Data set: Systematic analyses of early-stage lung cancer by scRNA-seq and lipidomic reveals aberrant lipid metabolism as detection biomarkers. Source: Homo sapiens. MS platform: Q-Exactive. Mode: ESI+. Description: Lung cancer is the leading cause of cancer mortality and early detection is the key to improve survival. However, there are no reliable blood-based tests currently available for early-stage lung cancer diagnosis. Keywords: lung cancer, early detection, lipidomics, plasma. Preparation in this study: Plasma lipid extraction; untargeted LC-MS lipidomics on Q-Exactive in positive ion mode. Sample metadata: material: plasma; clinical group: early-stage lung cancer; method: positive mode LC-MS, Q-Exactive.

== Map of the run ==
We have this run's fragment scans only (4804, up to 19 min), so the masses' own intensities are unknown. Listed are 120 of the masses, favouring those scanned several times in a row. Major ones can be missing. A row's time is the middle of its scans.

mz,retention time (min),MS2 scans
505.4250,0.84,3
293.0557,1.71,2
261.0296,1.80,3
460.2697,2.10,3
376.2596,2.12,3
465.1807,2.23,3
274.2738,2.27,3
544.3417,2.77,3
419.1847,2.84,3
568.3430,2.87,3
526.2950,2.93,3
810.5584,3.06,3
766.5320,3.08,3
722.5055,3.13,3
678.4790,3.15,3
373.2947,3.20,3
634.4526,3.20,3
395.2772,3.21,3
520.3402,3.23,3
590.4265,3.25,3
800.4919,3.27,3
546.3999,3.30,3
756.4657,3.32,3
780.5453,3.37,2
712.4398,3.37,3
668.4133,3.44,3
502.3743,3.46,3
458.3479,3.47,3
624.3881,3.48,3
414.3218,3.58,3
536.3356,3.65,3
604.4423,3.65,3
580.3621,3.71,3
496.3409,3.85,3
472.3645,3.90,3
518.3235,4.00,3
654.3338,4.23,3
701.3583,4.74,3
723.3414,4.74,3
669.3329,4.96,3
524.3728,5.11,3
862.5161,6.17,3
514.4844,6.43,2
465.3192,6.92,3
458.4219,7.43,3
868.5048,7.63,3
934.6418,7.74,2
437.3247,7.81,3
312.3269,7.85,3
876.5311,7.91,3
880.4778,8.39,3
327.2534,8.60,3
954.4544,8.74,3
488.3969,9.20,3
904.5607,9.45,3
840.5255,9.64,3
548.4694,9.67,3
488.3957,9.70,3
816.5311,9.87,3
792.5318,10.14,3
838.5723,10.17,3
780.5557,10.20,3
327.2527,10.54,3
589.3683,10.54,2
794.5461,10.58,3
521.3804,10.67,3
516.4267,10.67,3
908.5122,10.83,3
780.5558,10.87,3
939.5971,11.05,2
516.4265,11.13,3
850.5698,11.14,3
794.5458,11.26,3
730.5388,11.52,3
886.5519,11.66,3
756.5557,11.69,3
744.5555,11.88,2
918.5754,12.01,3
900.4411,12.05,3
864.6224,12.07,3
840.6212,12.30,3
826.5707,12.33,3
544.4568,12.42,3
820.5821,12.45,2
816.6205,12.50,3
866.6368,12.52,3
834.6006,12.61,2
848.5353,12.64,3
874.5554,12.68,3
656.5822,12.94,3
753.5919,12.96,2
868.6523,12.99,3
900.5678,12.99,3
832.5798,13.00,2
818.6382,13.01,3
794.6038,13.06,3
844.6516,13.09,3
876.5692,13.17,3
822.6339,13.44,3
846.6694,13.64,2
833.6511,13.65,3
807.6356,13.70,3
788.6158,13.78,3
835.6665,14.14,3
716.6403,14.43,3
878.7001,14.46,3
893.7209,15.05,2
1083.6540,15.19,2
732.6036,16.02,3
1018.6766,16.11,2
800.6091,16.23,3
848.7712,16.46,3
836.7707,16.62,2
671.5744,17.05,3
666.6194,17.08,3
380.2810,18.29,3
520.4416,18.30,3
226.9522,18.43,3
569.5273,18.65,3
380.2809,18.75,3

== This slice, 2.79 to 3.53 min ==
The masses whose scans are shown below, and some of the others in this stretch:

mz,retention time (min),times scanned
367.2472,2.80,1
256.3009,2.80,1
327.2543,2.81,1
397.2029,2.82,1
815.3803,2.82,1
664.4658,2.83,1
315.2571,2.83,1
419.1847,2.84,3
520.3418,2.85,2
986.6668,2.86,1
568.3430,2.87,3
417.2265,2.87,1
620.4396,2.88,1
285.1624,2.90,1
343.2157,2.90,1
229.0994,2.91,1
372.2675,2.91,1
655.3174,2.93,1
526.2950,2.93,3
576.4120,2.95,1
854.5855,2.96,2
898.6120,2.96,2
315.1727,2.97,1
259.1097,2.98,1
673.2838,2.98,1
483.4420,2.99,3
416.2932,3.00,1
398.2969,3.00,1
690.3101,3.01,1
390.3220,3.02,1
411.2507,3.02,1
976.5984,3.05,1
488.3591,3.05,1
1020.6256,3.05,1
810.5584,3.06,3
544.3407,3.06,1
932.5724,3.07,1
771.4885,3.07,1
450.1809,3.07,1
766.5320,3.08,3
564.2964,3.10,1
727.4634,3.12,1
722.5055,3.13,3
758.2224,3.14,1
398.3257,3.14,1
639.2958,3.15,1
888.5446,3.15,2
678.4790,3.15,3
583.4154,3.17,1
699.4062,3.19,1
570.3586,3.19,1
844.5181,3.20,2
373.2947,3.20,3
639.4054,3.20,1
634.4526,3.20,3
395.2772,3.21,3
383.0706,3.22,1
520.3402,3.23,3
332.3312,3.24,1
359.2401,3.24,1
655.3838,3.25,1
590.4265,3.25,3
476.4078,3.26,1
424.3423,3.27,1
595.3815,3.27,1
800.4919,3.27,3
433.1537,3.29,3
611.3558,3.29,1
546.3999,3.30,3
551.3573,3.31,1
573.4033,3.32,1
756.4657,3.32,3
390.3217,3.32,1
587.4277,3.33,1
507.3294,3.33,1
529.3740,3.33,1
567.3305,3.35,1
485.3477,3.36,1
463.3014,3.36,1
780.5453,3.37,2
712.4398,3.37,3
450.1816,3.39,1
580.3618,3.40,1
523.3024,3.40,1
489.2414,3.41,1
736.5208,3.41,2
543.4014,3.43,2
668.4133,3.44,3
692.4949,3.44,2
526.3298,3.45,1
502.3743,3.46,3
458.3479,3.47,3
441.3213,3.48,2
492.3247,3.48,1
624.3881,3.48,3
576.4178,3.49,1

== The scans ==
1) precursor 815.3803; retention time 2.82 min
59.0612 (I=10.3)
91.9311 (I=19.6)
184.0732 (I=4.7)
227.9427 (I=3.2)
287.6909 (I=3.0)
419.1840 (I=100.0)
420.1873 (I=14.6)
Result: Best ion formula, uncertain: C48H56NaO10+. Another ion of the same compound would help confirm this.

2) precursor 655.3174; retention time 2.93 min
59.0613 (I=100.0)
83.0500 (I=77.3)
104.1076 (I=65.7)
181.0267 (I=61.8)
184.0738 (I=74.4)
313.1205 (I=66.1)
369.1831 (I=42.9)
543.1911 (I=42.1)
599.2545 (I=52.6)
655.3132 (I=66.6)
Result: Neutral losses: C4H8 to 599.2545. Low-mass fragments fit 104.1076 C5H14NO+, 59.0613 C2H7N2+. Possible markers: 104.1076 (choline). Ranked ion formulas (unconfirmed): C40H44N2NaO5+, score 0.22. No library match.

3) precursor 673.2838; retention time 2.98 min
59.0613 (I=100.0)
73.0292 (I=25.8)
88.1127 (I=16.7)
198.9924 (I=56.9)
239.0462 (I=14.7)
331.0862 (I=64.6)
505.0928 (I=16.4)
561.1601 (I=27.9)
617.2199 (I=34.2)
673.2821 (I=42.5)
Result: Neutral losses: C4H8 to 617.2199. Low-mass fragments fit 88.1127 C5H14N+, 73.0292 C3H5O2+, 59.0613 C2H7N2+. No confident formula. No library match.

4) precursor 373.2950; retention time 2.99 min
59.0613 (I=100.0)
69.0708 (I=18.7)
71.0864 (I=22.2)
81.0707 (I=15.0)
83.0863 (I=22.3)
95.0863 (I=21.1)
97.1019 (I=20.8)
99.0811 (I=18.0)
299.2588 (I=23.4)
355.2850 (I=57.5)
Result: Ion formula C21H41O5+; adduct and structure open.
Annotated peaks: 69.0708 C5H9+ | 71.0864 C5H11+ | 81.0707 C6H9+ | 83.0863 C6H11+ | 95.0863 C7H11+ | 97.1019 C7H13+ | 99.0811 C6H11O+ | 299.2588 C18H35O3+ (C3H6O2 lost) | 355.2850 C21H39O4+ (H2O lost)

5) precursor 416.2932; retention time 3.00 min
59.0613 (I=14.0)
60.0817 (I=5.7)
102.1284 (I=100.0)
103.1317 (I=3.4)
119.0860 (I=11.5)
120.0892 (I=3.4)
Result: Low-mass fragments fit 119.0860 C9H11+, 102.1284 C6H16N+, 60.0817 C3H10N+, 59.0613 C2H7N2+. No confident formula. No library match.

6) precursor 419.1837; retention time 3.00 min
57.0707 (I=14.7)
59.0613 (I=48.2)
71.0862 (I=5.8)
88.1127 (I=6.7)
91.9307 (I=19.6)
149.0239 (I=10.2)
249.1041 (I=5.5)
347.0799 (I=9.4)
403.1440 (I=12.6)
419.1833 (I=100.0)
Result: Best ion formula, uncertain: C24H28NaO5+. Another ion of the same compound would help confirm this.

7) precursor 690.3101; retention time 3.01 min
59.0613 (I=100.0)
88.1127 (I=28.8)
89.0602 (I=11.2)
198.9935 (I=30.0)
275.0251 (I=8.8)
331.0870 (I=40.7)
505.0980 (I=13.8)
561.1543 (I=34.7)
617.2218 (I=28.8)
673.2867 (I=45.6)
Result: Neutral losses: NH3 to 673.2867. Low-mass fragments fit 89.0602 C4H9O2+, 88.1127 C5H14N+, 59.0613 C2H7N2+. No confident formula. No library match.

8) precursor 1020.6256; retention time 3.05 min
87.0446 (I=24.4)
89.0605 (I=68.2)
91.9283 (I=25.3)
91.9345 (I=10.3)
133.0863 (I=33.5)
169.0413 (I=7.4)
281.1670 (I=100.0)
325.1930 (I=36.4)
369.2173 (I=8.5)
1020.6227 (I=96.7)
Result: Low-mass fragments fit 89.0605 C4H9O2+, 87.0446 C4H7O2+. Possible markers: 89.0605 (polyethylene glycol unit). No confident formula. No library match.

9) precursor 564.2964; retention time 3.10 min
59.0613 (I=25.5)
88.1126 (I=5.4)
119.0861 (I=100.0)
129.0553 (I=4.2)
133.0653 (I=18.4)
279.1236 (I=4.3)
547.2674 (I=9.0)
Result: Best ion formula, uncertain: C33H42NO7+.
Annotated peaks: 119.0861 C9H11+ | 129.0553 C6H9O3+ | 133.0653 C9H9O+ | 279.1236 C15H19O5+ | 547.2674 C33H39O7+ (NH3 lost)

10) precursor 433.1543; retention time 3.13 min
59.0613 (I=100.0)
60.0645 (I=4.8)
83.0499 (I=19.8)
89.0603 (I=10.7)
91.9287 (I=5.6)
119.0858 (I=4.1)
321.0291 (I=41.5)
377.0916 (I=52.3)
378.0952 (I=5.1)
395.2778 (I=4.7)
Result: Neutral losses: C4H8 to 377.0916. Low-mass fragments fit 89.0603 C4H9O2+, 59.0613 C2H7N2+. Ranked ion formulas (unconfirmed): C20H25N4O5S+, score 0.18; C28H21N2O3+, score 0.11. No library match.

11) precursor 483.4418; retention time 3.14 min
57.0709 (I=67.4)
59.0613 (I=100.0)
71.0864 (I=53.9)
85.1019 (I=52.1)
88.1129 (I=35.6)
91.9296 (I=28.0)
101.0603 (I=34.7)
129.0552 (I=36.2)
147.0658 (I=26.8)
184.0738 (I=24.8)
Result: Ion C30H59O4+, likely [M+H]+ of C30H58O4; structure open. Likely class: Fatty Acyls.
Candidates for C30H58O4 [M+H]+, with the chance of each: bis(10-methylundecyl) hexanedioate, CC(C)CCCCCCCCCOC(=O)CCCCC(=O)OCCCCCCCCCC(C)C (0.12) | didodecyl hexanedioate, CCCCCCCCCCCCOC(=O)CCCCC(=O)OCCCCCCCCCCCC (0.10) | bis(2-butyloctyl) hexanedioate, CCCCCCC(CCCC)COC(=O)CCCCC(=O)OCC(CCCC)CCCCCC (0.05) | bis(2-ethyldecyl) hexanedioate, CCCCCCCCC(CC)COC(=O)CCCCC(=O)OCC(CC)CCCCCCCC (0.03) | other (0.70)
Annotated peaks: 57.0709 C4H9+ | 71.0864 C5H11+ | 85.1019 C6H13+ | 101.0603 C5H9O2+ | 129.0552 C6H9O3+ | 147.0658 C6H11O4+

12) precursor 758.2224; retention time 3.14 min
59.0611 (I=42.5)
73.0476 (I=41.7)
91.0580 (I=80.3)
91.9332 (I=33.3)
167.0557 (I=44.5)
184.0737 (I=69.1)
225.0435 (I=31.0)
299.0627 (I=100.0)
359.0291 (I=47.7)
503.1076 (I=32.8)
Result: Likely siloxane background ion.

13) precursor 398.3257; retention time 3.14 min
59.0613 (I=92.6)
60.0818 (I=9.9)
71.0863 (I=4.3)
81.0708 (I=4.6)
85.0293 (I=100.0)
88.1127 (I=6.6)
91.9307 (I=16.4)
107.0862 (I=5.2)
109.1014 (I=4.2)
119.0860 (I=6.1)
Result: Ion formula C23H44NO4+; adduct and structure open.

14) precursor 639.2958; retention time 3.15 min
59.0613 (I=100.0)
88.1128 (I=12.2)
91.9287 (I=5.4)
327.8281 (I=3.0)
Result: Low-mass fragments fit 88.1128 C5H14N+, 59.0613 C2H7N2+. No confident formula. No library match.

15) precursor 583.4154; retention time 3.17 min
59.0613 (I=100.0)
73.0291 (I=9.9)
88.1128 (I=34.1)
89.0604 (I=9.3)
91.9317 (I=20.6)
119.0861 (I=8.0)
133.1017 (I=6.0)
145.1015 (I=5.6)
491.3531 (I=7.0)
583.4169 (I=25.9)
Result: Best ion formula, uncertain: C40H55O3+. Some main peaks are unassigned, so the spectrum may be mixed.

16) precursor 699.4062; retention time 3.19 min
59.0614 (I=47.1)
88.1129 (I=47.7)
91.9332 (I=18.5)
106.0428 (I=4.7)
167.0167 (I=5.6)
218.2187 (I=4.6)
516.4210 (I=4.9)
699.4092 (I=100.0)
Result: Low-mass fragments fit 88.1129 C5H14N+, 59.0614 C2H7N2+. No confident formula. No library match.

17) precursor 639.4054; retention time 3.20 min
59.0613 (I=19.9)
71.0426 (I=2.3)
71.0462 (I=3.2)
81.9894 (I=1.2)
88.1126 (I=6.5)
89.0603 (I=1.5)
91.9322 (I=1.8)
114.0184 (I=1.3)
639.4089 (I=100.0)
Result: Best ion formula, uncertain: C33H60NaO10+. Another ion of the same compound would help confirm this.

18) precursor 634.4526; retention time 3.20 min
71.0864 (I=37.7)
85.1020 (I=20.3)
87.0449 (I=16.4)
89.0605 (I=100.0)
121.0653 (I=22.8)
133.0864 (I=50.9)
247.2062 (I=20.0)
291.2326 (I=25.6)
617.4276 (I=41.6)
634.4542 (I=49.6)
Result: [M+NH4]+ of Nonoxynol-9 (C33H60O10); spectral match. CCCCCCCCCc1ccc(OCCOCCOCCOCCOCCOCCOCCOCCOCCO)cc1. (Phenol ethers).
Annotated peaks: 71.0864 C5H11+ (*CCCCC) | 85.1020 C6H13+ (*CCCCCC) | 87.0449 C4H7O2+ | 89.0605 C4H9O2+ (*CCOCCO) | 121.0653 C8H9O+ | 133.0864 C6H13O3+ (*CCOCCOCCO) | 247.2062 C17H27O+ (*CCOc1ccc(CCCCCCCCC)cc1) | 291.2326 C19H31O2+ (*CCOCCOc1ccc(CCCCCCCCC)cc1) | 617.4276 C33H61O10+ (NH3 lost) | 634.4542 precursor

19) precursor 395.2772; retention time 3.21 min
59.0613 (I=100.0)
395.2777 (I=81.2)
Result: Best ion formula, uncertain: C21H40NaO5+. Another ion of the same compound would help confirm this. Some main peaks are unassigned, so the spectrum may be mixed.

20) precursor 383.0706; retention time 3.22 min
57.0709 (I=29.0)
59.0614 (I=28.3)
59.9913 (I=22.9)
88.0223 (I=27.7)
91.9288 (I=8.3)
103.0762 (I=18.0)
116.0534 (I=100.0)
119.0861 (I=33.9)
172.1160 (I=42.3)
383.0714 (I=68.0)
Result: Low-mass fragments fit 119.0861 C9H11+, 59.0614 C2H7N2+, 57.0709 C4H9+. No confident formula. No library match.

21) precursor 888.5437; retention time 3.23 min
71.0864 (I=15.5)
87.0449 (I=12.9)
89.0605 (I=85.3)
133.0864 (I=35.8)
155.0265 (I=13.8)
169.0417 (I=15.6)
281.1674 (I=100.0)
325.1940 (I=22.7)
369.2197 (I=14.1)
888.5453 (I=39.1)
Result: Low-mass fragments fit 89.0605 C4H9O2+, 87.0449 C4H7O2+, 71.0864 C5H11+. Possible markers: 89.0605 (polyethylene glycol unit). No confident formula. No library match.

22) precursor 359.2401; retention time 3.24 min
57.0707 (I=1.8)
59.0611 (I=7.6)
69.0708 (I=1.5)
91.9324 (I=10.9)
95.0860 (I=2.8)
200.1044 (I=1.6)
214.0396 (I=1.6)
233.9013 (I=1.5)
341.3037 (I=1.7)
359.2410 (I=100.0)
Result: Ion formula C17H36NaO6+; adduct and structure open. Another ion of the same compound would help confirm this.

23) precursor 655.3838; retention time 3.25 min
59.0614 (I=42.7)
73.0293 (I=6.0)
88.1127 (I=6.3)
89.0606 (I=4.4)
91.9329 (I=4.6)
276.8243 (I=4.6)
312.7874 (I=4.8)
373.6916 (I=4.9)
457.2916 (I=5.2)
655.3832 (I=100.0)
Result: Appears at about the same time as scan 18, and the two masses fit one molecule, C33H60O10, as [M+NH4]+ there and [M+K]+ here. So this ion is probably C33H60KO10+.

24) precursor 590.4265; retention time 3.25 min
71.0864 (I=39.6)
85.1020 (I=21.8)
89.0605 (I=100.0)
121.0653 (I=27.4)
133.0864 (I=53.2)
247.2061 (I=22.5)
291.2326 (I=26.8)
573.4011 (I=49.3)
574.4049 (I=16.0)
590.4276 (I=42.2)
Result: [M+NH4]+ of C31H56O9; a weak lead is CCCCCCCCCc1ccc(OCCOCCOCCOCCOCCOCCOCCOCCO)cc1 or something close to it.
Candidates for C31H56O9 [M+NH4]+, with the chance of each: CCCCCCCCCc1ccc(OCCOCCOCCOCCOCCOCCOCCOCCO)cc1 (0.30) | CCCCCCC(C)(C)c1ccc(OCCOCCOCCOCCOCCOCCOCCOCCO)cc1 (0.15) | CCC(C)CCC(CC)c1ccc(OCCOCCOCCOCCOCCOCCOCCOCCO)cc1 (0.03) | other (0.52)
Annotated peaks: 71.0864 C5H11+ | 85.1020 C6H13+ | 121.0653 C8H9O+ | 247.2061 C17H27O+ | 291.2326 C19H31O2+ | 573.4011 C31H57O9+ (NH3 lost) | 590.4276 precursor

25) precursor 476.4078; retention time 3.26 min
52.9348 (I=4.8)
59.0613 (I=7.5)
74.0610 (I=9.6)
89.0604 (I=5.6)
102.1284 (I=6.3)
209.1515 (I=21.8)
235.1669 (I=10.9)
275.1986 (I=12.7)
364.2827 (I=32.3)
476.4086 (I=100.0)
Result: Low-mass fragments fit 102.1284 C6H16N+, 89.0604 C4H9O2+, 74.0610 C3H8NO+, 59.0613 C2H7N2+. Possible markers: 89.0604 (polyethylene glycol unit). No confident formula. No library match.

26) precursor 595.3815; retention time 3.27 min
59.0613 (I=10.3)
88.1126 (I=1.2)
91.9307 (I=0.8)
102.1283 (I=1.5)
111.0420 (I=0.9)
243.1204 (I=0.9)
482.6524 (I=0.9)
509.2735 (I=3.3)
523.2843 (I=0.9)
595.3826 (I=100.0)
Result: Elutes with scan 24, and together they fit one molecule, C31H56O9, as [M+NH4]+ there and [M+Na]+ here. The ion is then C31H56NaO9+.

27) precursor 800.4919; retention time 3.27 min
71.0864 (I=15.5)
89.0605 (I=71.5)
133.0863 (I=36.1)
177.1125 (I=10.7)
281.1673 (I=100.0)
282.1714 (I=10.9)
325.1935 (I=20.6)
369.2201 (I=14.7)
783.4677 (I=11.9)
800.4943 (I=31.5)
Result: Neutral losses: NH3 to 783.4677. Low-mass fragments fit 89.0605 C4H9O2+, 71.0864 C5H11+. Possible markers: 89.0605 (polyethylene glycol unit). No confident formula. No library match.

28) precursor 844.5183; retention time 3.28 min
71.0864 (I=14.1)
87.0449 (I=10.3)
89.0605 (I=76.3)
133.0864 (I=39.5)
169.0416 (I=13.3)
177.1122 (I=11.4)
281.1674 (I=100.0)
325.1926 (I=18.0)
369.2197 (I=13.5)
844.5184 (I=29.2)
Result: Low-mass fragments fit 89.0605 C4H9O2+, 87.0449 C4H7O2+, 71.0864 C5H11+. Possible markers: 89.0605 (polyethylene glycol unit). No confident formula. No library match.

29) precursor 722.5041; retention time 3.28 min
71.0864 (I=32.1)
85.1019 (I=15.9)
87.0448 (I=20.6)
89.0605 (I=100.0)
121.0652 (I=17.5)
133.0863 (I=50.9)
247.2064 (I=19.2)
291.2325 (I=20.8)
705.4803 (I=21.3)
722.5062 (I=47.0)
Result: [M+NH4]+ of C37H68O12; a weak lead is CCCCCCCCCc1ccc(OCCOCCOCCOCCOCCOCCOCCOCCOCCOCCOCCO)cc1 or something close to it. Likely class: Phenol ethers.
Candidates for C37H68O12 [M+NH4]+, with the chance of each: CCCCCCCCCc1ccc(OCCOCCOCCOCCOCCOCCOCCOCCOCCOCCOCCO)cc1 (0.37) | CCCCCCC(C)(C)c1ccc(OCCOCCOCCOCCOCCOCCOCCOCCOCCOCCOCCO)cc1 (0.11) | CCC(C)CCC(CC)c1ccc(OCCOCCOCCOCCOCCOCCOCCOCCOCCOCCOCCO)cc1 (0.06) | other (0.46)
Annotated peaks: 71.0864 C5H11+ | 85.1019 C6H13+ | 87.0448 C4H7O2+ | 89.0605 C4H9O2+ | 121.0652 C8H9O+ | 133.0863 C6H13O3+ | 247.2064 C17H27O+ | 291.2325 C19H31O2+ | 705.4803 C37H69O12+ (NH3 lost) | 722.5062 precursor

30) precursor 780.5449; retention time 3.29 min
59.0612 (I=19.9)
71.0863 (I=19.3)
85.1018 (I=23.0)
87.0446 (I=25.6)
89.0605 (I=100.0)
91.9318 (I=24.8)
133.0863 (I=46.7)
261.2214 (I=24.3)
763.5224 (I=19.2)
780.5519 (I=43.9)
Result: Best ion formula, uncertain: C40H78NO13+.
Annotated peaks: 71.0863 C5H11+ | 85.1018 C6H13+ | 87.0446 C4H7O2+ | 89.0605 C4H9O2+ | 133.0863 C6H13O3+ | 261.2214 C18H29O+ | 763.5224 C40H75O13+ (NH3 lost) | 780.5519 precursor

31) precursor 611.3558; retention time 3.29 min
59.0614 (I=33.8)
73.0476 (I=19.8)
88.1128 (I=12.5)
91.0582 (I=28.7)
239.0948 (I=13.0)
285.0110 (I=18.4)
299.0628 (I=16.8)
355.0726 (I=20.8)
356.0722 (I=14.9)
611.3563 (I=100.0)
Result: Comes out with scan 24, and together they fit one molecule, C31H56O9, as [M+NH4]+ there and [M+K]+ here. That would make the ion C31H56KO9+.

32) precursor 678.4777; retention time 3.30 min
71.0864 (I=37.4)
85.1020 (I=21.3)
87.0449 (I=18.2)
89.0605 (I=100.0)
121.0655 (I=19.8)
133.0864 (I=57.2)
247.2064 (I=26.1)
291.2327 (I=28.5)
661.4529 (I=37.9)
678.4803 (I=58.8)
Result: Ion C35H68NO11+, likely [M+NH4]+ of C35H64O11; structure open. Likely class: Phenol ethers.
Candidates for C35H64O11 [M+NH4]+, with the chance of each: CCCCCCCCCc1ccc(OCCOCCOCCOCCOCCOCCOCCOCCOCCOCCO)cc1 (0.29) | CCCCCCC(C)(C)c1ccc(OCCOCCOCCOCCOCCOCCOCCOCCOCCOCCO)cc1 (0.14) | CC(C)C(C)CC(C)(C)c1ccc(OCCOCCOCCOCCOCCOCCOCCOCCOCCOCCO)cc1 (0.06) | CC(C)CCCCCCc1ccc(OCCOCCOCCOCCOCCOCCOCCOCCOCCOCCO)cc1 (0.03) | other (0.48)
Annotated peaks: 71.0864 C5H11+ | 85.1020 C6H13+ | 87.0449 C4H7O2+ | 89.0605 C4H9O2+ | 121.0655 C8H9O+ | 133.0864 C6H13O3+ | 247.2064 C17H27O+ | 291.2327 C19H31O2+ | 661.4529 C35H65O11+ (NH3 lost) | 678.4803 precursor

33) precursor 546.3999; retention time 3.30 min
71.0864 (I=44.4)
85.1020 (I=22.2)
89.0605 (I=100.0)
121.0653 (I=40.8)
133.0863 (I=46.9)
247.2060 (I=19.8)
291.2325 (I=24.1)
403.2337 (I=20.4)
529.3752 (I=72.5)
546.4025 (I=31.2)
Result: Tentatively CCCCCCCCCc1ccc(OCCOCCOCCOCCOCCOCCOCCO)cc1 (C29H52O8, [M+NH4]+). Likely class: Phenol ethers.
Candidates for C29H52O8 [M+NH4]+, with the chance of each: CCCCCCCCCc1ccc(OCCOCCOCCOCCOCCOCCOCCO)cc1 (0.55) | CCCCCCC(C)(C)c1ccc(OCCOCCOCCOCCOCCOCCOCCO)cc1 (0.09) | CCC(C)CCC(CC)c1ccc(OCCOCCOCCOCCOCCOCCOCCO)cc1 (0.04) | other (0.32)
Annotated peaks: 71.0864 C5H11+ | 85.1020 C6H13+ | 121.0653 C8H9O+ | 247.2060 C17H27O+ | 291.2325 C19H31O2+ | 403.2337 C20H35O8+ | 529.3752 C29H53O8+ (NH3 lost) | 546.4025 precursor

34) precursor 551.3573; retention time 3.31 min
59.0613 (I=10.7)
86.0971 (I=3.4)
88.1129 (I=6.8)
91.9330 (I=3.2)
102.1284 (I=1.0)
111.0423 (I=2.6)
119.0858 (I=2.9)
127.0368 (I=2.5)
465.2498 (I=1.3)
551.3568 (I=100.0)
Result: Comes out with scan 33, and the two masses fit one molecule, C29H52O8, as [M+NH4]+ there and [M+Na]+ here. Going by this scan only: Low-mass fragments fit 119.0858 C9H11+, 102.1284 C6H16N+, 88.1129 C5H14N+, 86.0971 C5H12N+, 59.0613 C2H7N2+. Possible markers: 86.0971 (leucine or isoleucine immonium). No confident formula. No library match.

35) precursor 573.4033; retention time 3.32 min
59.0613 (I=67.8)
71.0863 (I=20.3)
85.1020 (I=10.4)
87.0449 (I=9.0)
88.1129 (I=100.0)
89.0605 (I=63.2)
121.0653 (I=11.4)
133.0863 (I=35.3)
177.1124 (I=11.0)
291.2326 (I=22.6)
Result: Comes out with scan 24, and the two masses fit one molecule, C31H56O9, as [M+NH4]+ there and [M+H]+ here. So this ion is probably C31H57O9+.
Annotated peaks: 71.0863 C5H11+ | 85.1020 C6H13+ | 87.0449 C4H7O2+ | 121.0653 C8H9O+ | 291.2326 C19H31O2+

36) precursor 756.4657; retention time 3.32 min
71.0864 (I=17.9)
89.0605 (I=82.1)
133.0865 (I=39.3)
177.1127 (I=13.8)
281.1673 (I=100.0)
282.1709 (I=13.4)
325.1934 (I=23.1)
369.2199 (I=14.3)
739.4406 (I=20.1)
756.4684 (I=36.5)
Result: Neutral losses: NH3 to 739.4406. Low-mass fragments fit 89.0605 C4H9O2+, 71.0864 C5H11+. Possible markers: 89.0605 (polyethylene glycol unit). Ranked ion formulas (unconfirmed): C36H71NO13P+, score 0.12. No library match.

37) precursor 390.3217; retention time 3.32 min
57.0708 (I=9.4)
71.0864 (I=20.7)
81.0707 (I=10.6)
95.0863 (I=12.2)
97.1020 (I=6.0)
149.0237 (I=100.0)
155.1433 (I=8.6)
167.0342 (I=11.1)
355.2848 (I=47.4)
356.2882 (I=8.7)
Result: Ion C21H44NO5+, likely [M+NH4]+ of C21H40O5; structure open.

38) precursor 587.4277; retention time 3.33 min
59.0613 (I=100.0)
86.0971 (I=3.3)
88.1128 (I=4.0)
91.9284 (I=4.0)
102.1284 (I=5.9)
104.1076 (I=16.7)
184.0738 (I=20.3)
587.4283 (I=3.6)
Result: Low-mass fragments fit 104.1076 C5H14NO+, 102.1284 C6H16N+, 59.0613 C2H7N2+. Possible markers: 104.1076 (choline). Ranked ion formulas (unconfirmed): C31H59N2O8+, score 0.17. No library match.

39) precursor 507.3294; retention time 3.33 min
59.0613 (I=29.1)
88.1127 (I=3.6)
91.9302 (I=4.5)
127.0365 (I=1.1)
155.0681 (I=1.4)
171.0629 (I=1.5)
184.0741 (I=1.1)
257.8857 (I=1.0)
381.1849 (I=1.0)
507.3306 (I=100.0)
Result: Ion formula C27H48NaO7+; adduct and structure open. Another ion of the same compound would help confirm this.

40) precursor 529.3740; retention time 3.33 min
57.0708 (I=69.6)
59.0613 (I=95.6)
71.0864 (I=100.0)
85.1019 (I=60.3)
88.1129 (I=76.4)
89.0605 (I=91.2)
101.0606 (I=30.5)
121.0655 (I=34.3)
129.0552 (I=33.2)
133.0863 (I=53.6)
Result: Elutes with scan 33, and together they fit one molecule, C29H52O8, as [M+NH4]+ there and [M+H]+ here. Tentatively CCCCCCCCCc1ccc(OCCOCCOCCOCCOCCOCCOCCO)cc1 (C29H52O8, [M+H]+).
Candidates for C29H52O8 [M+H]+, with the chance of each: CCCCCCCCCc1ccc(OCCOCCOCCOCCOCCOCCOCCO)cc1 (0.65) | other (0.35)
Annotated peaks: 57.0708 C4H9+ | 71.0864 C5H11+ | 85.1019 C6H13+ | 101.0606 C5H9O2+ | 121.0655 C8H9O+ | 129.0552 C6H9O3+

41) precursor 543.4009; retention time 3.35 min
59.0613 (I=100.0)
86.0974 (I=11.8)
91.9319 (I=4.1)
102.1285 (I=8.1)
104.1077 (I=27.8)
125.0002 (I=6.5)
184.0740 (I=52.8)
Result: Low-mass fragments fit 104.1077 C5H14NO+, 102.1285 C6H16N+, 86.0974 C5H12N+, 59.0613 C2H7N2+. Possible markers: 104.1077 (choline). No confident formula. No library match.

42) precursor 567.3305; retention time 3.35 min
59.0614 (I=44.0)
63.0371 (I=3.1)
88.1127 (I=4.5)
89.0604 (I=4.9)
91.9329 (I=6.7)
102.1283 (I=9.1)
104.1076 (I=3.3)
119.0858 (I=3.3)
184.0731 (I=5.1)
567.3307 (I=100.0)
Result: Appears at about the same time as scan 33, and the two masses fit one molecule, C29H52O8, as [M+NH4]+ there and [M+K]+ here. So this ion is probably C29H52KO8+.

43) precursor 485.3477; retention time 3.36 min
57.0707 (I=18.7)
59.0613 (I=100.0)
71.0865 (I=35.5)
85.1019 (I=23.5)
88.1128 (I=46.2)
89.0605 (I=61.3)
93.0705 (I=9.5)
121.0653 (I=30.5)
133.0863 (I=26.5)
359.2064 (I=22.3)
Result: Ion formula C27H49O7+; adduct and structure open. Likely class: Benzene and substituted derivatives.
Annotated peaks: 57.0707 C4H9+ | 71.0865 C5H11+ | 85.1019 C6H13+ | 93.0705 C7H9+ | 121.0653 C8H9O+ | 359.2064 C18H31O7+

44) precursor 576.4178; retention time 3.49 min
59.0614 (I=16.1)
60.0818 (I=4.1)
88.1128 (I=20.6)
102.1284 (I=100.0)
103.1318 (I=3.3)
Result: Low-mass fragments fit 102.1284 C6H16N+, 88.1128 C5H14N+, 59.0614 C2H7N2+. No confident formula. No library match.

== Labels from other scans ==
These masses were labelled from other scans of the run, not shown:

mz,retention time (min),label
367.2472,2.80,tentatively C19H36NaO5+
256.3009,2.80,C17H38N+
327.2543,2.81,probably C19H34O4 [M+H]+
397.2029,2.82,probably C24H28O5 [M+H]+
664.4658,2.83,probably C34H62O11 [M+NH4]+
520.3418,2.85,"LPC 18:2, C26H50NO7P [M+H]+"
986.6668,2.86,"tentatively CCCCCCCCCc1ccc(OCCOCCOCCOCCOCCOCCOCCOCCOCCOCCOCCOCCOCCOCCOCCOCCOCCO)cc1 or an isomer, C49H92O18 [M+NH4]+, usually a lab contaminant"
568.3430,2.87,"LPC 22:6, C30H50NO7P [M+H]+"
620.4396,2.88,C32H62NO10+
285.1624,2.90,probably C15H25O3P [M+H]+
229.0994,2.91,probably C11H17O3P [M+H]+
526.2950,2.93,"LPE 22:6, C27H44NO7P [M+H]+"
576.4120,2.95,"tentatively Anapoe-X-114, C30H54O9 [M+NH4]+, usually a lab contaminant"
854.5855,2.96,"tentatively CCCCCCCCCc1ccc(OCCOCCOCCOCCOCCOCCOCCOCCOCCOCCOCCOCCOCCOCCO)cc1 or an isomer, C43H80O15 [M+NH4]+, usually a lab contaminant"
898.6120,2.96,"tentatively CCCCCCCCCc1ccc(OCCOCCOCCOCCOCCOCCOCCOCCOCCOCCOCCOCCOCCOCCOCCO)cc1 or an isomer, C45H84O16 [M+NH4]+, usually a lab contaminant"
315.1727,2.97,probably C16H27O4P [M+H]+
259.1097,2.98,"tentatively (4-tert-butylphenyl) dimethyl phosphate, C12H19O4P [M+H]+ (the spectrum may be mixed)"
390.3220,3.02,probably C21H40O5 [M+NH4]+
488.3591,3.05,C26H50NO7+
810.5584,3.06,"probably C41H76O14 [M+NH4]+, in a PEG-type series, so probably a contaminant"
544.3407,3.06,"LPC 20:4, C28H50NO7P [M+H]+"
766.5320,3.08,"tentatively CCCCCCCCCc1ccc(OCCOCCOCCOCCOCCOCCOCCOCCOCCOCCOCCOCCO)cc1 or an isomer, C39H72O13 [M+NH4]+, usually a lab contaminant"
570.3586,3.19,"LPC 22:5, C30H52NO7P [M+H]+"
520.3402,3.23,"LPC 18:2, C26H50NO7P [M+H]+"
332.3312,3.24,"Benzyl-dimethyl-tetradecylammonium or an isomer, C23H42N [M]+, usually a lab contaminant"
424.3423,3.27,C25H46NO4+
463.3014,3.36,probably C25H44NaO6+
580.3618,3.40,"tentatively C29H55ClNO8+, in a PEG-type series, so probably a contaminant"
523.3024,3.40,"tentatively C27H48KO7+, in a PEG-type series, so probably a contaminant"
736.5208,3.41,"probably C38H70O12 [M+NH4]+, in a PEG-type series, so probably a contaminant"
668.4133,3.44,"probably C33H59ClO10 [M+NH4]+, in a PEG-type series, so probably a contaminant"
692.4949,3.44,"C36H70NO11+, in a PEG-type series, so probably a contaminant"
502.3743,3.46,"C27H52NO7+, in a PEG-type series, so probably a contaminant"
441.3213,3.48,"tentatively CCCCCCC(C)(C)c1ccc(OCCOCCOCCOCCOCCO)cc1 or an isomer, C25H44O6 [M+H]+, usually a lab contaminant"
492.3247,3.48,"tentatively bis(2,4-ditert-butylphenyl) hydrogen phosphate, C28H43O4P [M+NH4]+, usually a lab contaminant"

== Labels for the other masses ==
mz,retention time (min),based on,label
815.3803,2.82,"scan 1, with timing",probably [2M+Na]+ of the molecule that gives 397.2029 (C24H28O5)
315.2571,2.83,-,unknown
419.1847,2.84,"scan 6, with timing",probably [M+Na]+ of the molecule that gives 397.2029 (C24H28O5)
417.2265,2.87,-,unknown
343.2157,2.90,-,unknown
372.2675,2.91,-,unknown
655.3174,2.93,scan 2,unknown
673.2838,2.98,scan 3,unknown
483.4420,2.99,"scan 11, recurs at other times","probably C30H58O4 [M+H]+ (perhaps background, or a peak's tail)"
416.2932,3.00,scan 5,unknown
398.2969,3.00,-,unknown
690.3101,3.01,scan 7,unknown
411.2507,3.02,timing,probably [M+K]+ of the molecule that gives 390.3220 (C21H40O5)
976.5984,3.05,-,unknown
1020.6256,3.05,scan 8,unknown
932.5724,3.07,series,"likely a PEG-type polymer or detergent, in a series 44.026 Da apart in neutral mass"
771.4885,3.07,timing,"probably [M+Na]+ of the molecule that gives 766.5320 (C39H72O13), usually a lab contaminant"
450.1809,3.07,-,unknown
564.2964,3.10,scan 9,tentatively C33H42NO7+
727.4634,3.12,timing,"probably [M+Na]+ of the molecule that gives 722.5055 (C37H68O12), usually a lab contaminant"
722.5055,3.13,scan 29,"tentatively CCCCCCCCCc1ccc(OCCOCCOCCOCCOCCOCCOCCOCCOCCOCCOCCO)cc1 or an isomer, C37H68O12 [M+NH4]+, usually a lab contaminant"
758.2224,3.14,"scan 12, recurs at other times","probably a siloxane background ion (perhaps background, or a peak's tail)"
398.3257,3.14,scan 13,probably C23H44NO4+
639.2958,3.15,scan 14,unknown
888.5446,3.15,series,"likely a PEG-type polymer or detergent, in a series 44.026 Da apart in neutral mass"
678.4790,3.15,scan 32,"probably C35H64O11 [M+NH4]+, in a PEG-type series, so probably a contaminant"
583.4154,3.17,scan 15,tentatively C40H55O3+ (the spectrum may be mixed)
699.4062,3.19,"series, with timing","probably [M+K]+ of the molecule that gives 678.4790 (C35H64O11), in a PEG-type series, so probably a contaminant"
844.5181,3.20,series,"likely a PEG-type polymer or detergent, in a series 44.026 Da apart in neutral mass"
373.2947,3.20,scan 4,C21H41O5+
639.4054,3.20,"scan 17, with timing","probably [M+Na]+ of the molecule that gives 634.4526 (putatively Nonoxynol-9), usually a lab contaminant"
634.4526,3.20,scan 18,"putatively Nonoxynol-9, C33H60O10 [M+NH4]+, usually a lab contaminant"
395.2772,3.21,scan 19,tentatively C21H40NaO5+ (the spectrum may be mixed)
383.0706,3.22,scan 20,unknown
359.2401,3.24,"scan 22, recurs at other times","probably C17H36NaO6+ (perhaps background, or a peak's tail)"
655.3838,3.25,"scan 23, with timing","probably [M+K]+ of the molecule that gives 634.4526 (putatively Nonoxynol-9), usually a lab contaminant"
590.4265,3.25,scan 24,"tentatively CCCCCCCCCc1ccc(OCCOCCOCCOCCOCCOCCOCCOCCO)cc1 or an isomer, C31H56O9 [M+NH4]+, usually a lab contaminant"
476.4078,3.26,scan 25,unknown
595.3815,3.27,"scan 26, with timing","probably [M+Na]+ of the molecule that gives 590.4265 (tentatively CCCCCCCCCc1ccc(OCCOCCOCCOCCOCCOCCOCCOCCO)cc1 or an isomer), usually a lab contaminant"
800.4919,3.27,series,"likely a PEG-type polymer or detergent, in a series 44.026 Da apart in neutral mass"
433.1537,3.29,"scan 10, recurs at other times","unknown (perhaps background, or a peak's tail)"
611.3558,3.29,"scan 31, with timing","probably [M+K]+ of the molecule that gives 590.4265 (tentatively CCCCCCCCCc1ccc(OCCOCCOCCOCCOCCOCCOCCOCCO)cc1 or an isomer), usually a lab contaminant"
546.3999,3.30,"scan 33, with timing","probably [M+NH4]+ of the molecule that gives 529.3740 (tentatively CCCCCCCCCc1ccc(OCCOCCOCCOCCOCCOCCOCCO)cc1), usually a lab contaminant"
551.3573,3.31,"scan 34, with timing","probably [M+Na]+ of the molecule that gives 529.3740 (tentatively CCCCCCCCCc1ccc(OCCOCCOCCOCCOCCOCCOCCO)cc1), usually a lab contaminant"
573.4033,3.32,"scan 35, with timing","probably [M+H]+ of the molecule that gives 590.4265 (tentatively CCCCCCCCCc1ccc(OCCOCCOCCOCCOCCOCCOCCOCCO)cc1 or an isomer), usually a lab contaminant"
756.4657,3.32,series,"likely a PEG-type polymer or detergent, in a series 44.026 Da apart in neutral mass"
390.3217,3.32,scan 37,probably C21H40O5 [M+NH4]+
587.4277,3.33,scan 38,unknown
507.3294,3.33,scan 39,probably C27H48NaO7+
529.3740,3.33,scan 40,"tentatively CCCCCCCCCc1ccc(OCCOCCOCCOCCOCCOCCOCCO)cc1, C29H52O8 [M+H]+, usually a lab contaminant"
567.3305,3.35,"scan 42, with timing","probably [M+K]+ of the molecule that gives 529.3740 (tentatively CCCCCCCCCc1ccc(OCCOCCOCCOCCOCCOCCOCCO)cc1), usually a lab contaminant"
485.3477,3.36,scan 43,"C27H49O7+, in a PEG-type series, so probably a contaminant"
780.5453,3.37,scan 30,"tentatively C40H78NO13+, in a PEG-type series, so probably a contaminant"
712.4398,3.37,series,"likely a PEG-type polymer or detergent, in a series 44.026 Da apart in neutral mass"
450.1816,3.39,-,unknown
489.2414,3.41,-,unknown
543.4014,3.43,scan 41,unknown
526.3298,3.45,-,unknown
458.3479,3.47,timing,"probably [M+NH4]+ of the molecule that gives 441.3213 (tentatively CCCCCCC(C)(C)c1ccc(OCCOCCOCCOCCOCCO)cc1 or an isomer), usually a lab contaminant"
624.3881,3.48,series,"likely a PEG-type polymer or detergent, in a series 44.026 Da apart in neutral mass"
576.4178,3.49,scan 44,unknown

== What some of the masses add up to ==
- At 2.82 min, 3 masses probably come from one molecule, C24H28O5: 397.2029 [M+H]+, 419.1847 [M+Na]+ and 815.3803 [2M+Na]+.
- At 3.02 min, 2 masses probably come from one molecule, C21H40O5: 390.3220 [M+NH4]+ and 411.2507 [M+K]+.
- At 3.08 min, 2 masses probably come from one molecule, tentatively CCCCCCCCCc1ccc(OCCOCCOCCOCCOCCOCCOCCOCCOCCOCCOCCOCCO)cc1 or an isomer (C39H72O13), usually a lab contaminant: 766.5320 [M+NH4]+ and 771.4885 [M+Na]+.
- At 3.13 min, 2 masses probably come from one molecule, tentatively CCCCCCCCCc1ccc(OCCOCCOCCOCCOCCOCCOCCOCCOCCOCCOCCO)cc1 or an isomer (C37H68O12), usually a lab contaminant: 722.5055 [M+NH4]+ and 727.4634 [M+Na]+.
- At 3.15 min, 2 masses probably come from one molecule, C35H64O11, in a PEG-type series, so probably a contaminant: 678.4790 [M+NH4]+ and 699.4062 [M+K]+.
- At 3.20 min, 3 masses probably come from one molecule, putatively Nonoxynol-9 (C33H60O10), usually a lab contaminant: 634.4526 [M+NH4]+, 639.4054 [M+Na]+ and 655.3838 [M+K]+.
- At 3.25 min, 4 masses probably come from one molecule, tentatively CCCCCCCCCc1ccc(OCCOCCOCCOCCOCCOCCOCCOCCO)cc1 or an isomer (C31H56O9), usually a lab contaminant: 590.4265 [M+NH4]+, 573.4033 [M+H]+, 595.3815 [M+Na]+ and 611.3558 [M+K]+.
- At 3.33 min, 4 masses probably come from one molecule, tentatively CCCCCCCCCc1ccc(OCCOCCOCCOCCOCCOCCOCCO)cc1 (C29H52O8), usually a lab contaminant: 529.3740 [M+H]+, 551.3573 [M+Na]+, 546.3999 [M+NH4]+ and 567.3305 [M+K]+.
- At 3.48 min, 2 masses probably come from one molecule, tentatively CCCCCCC(C)(C)c1ccc(OCCOCCOCCOCCOCCO)cc1 or an isomer (C25H44O6), usually a lab contaminant: 441.3213 [M+H]+ and 458.3479 [M+NH4]+.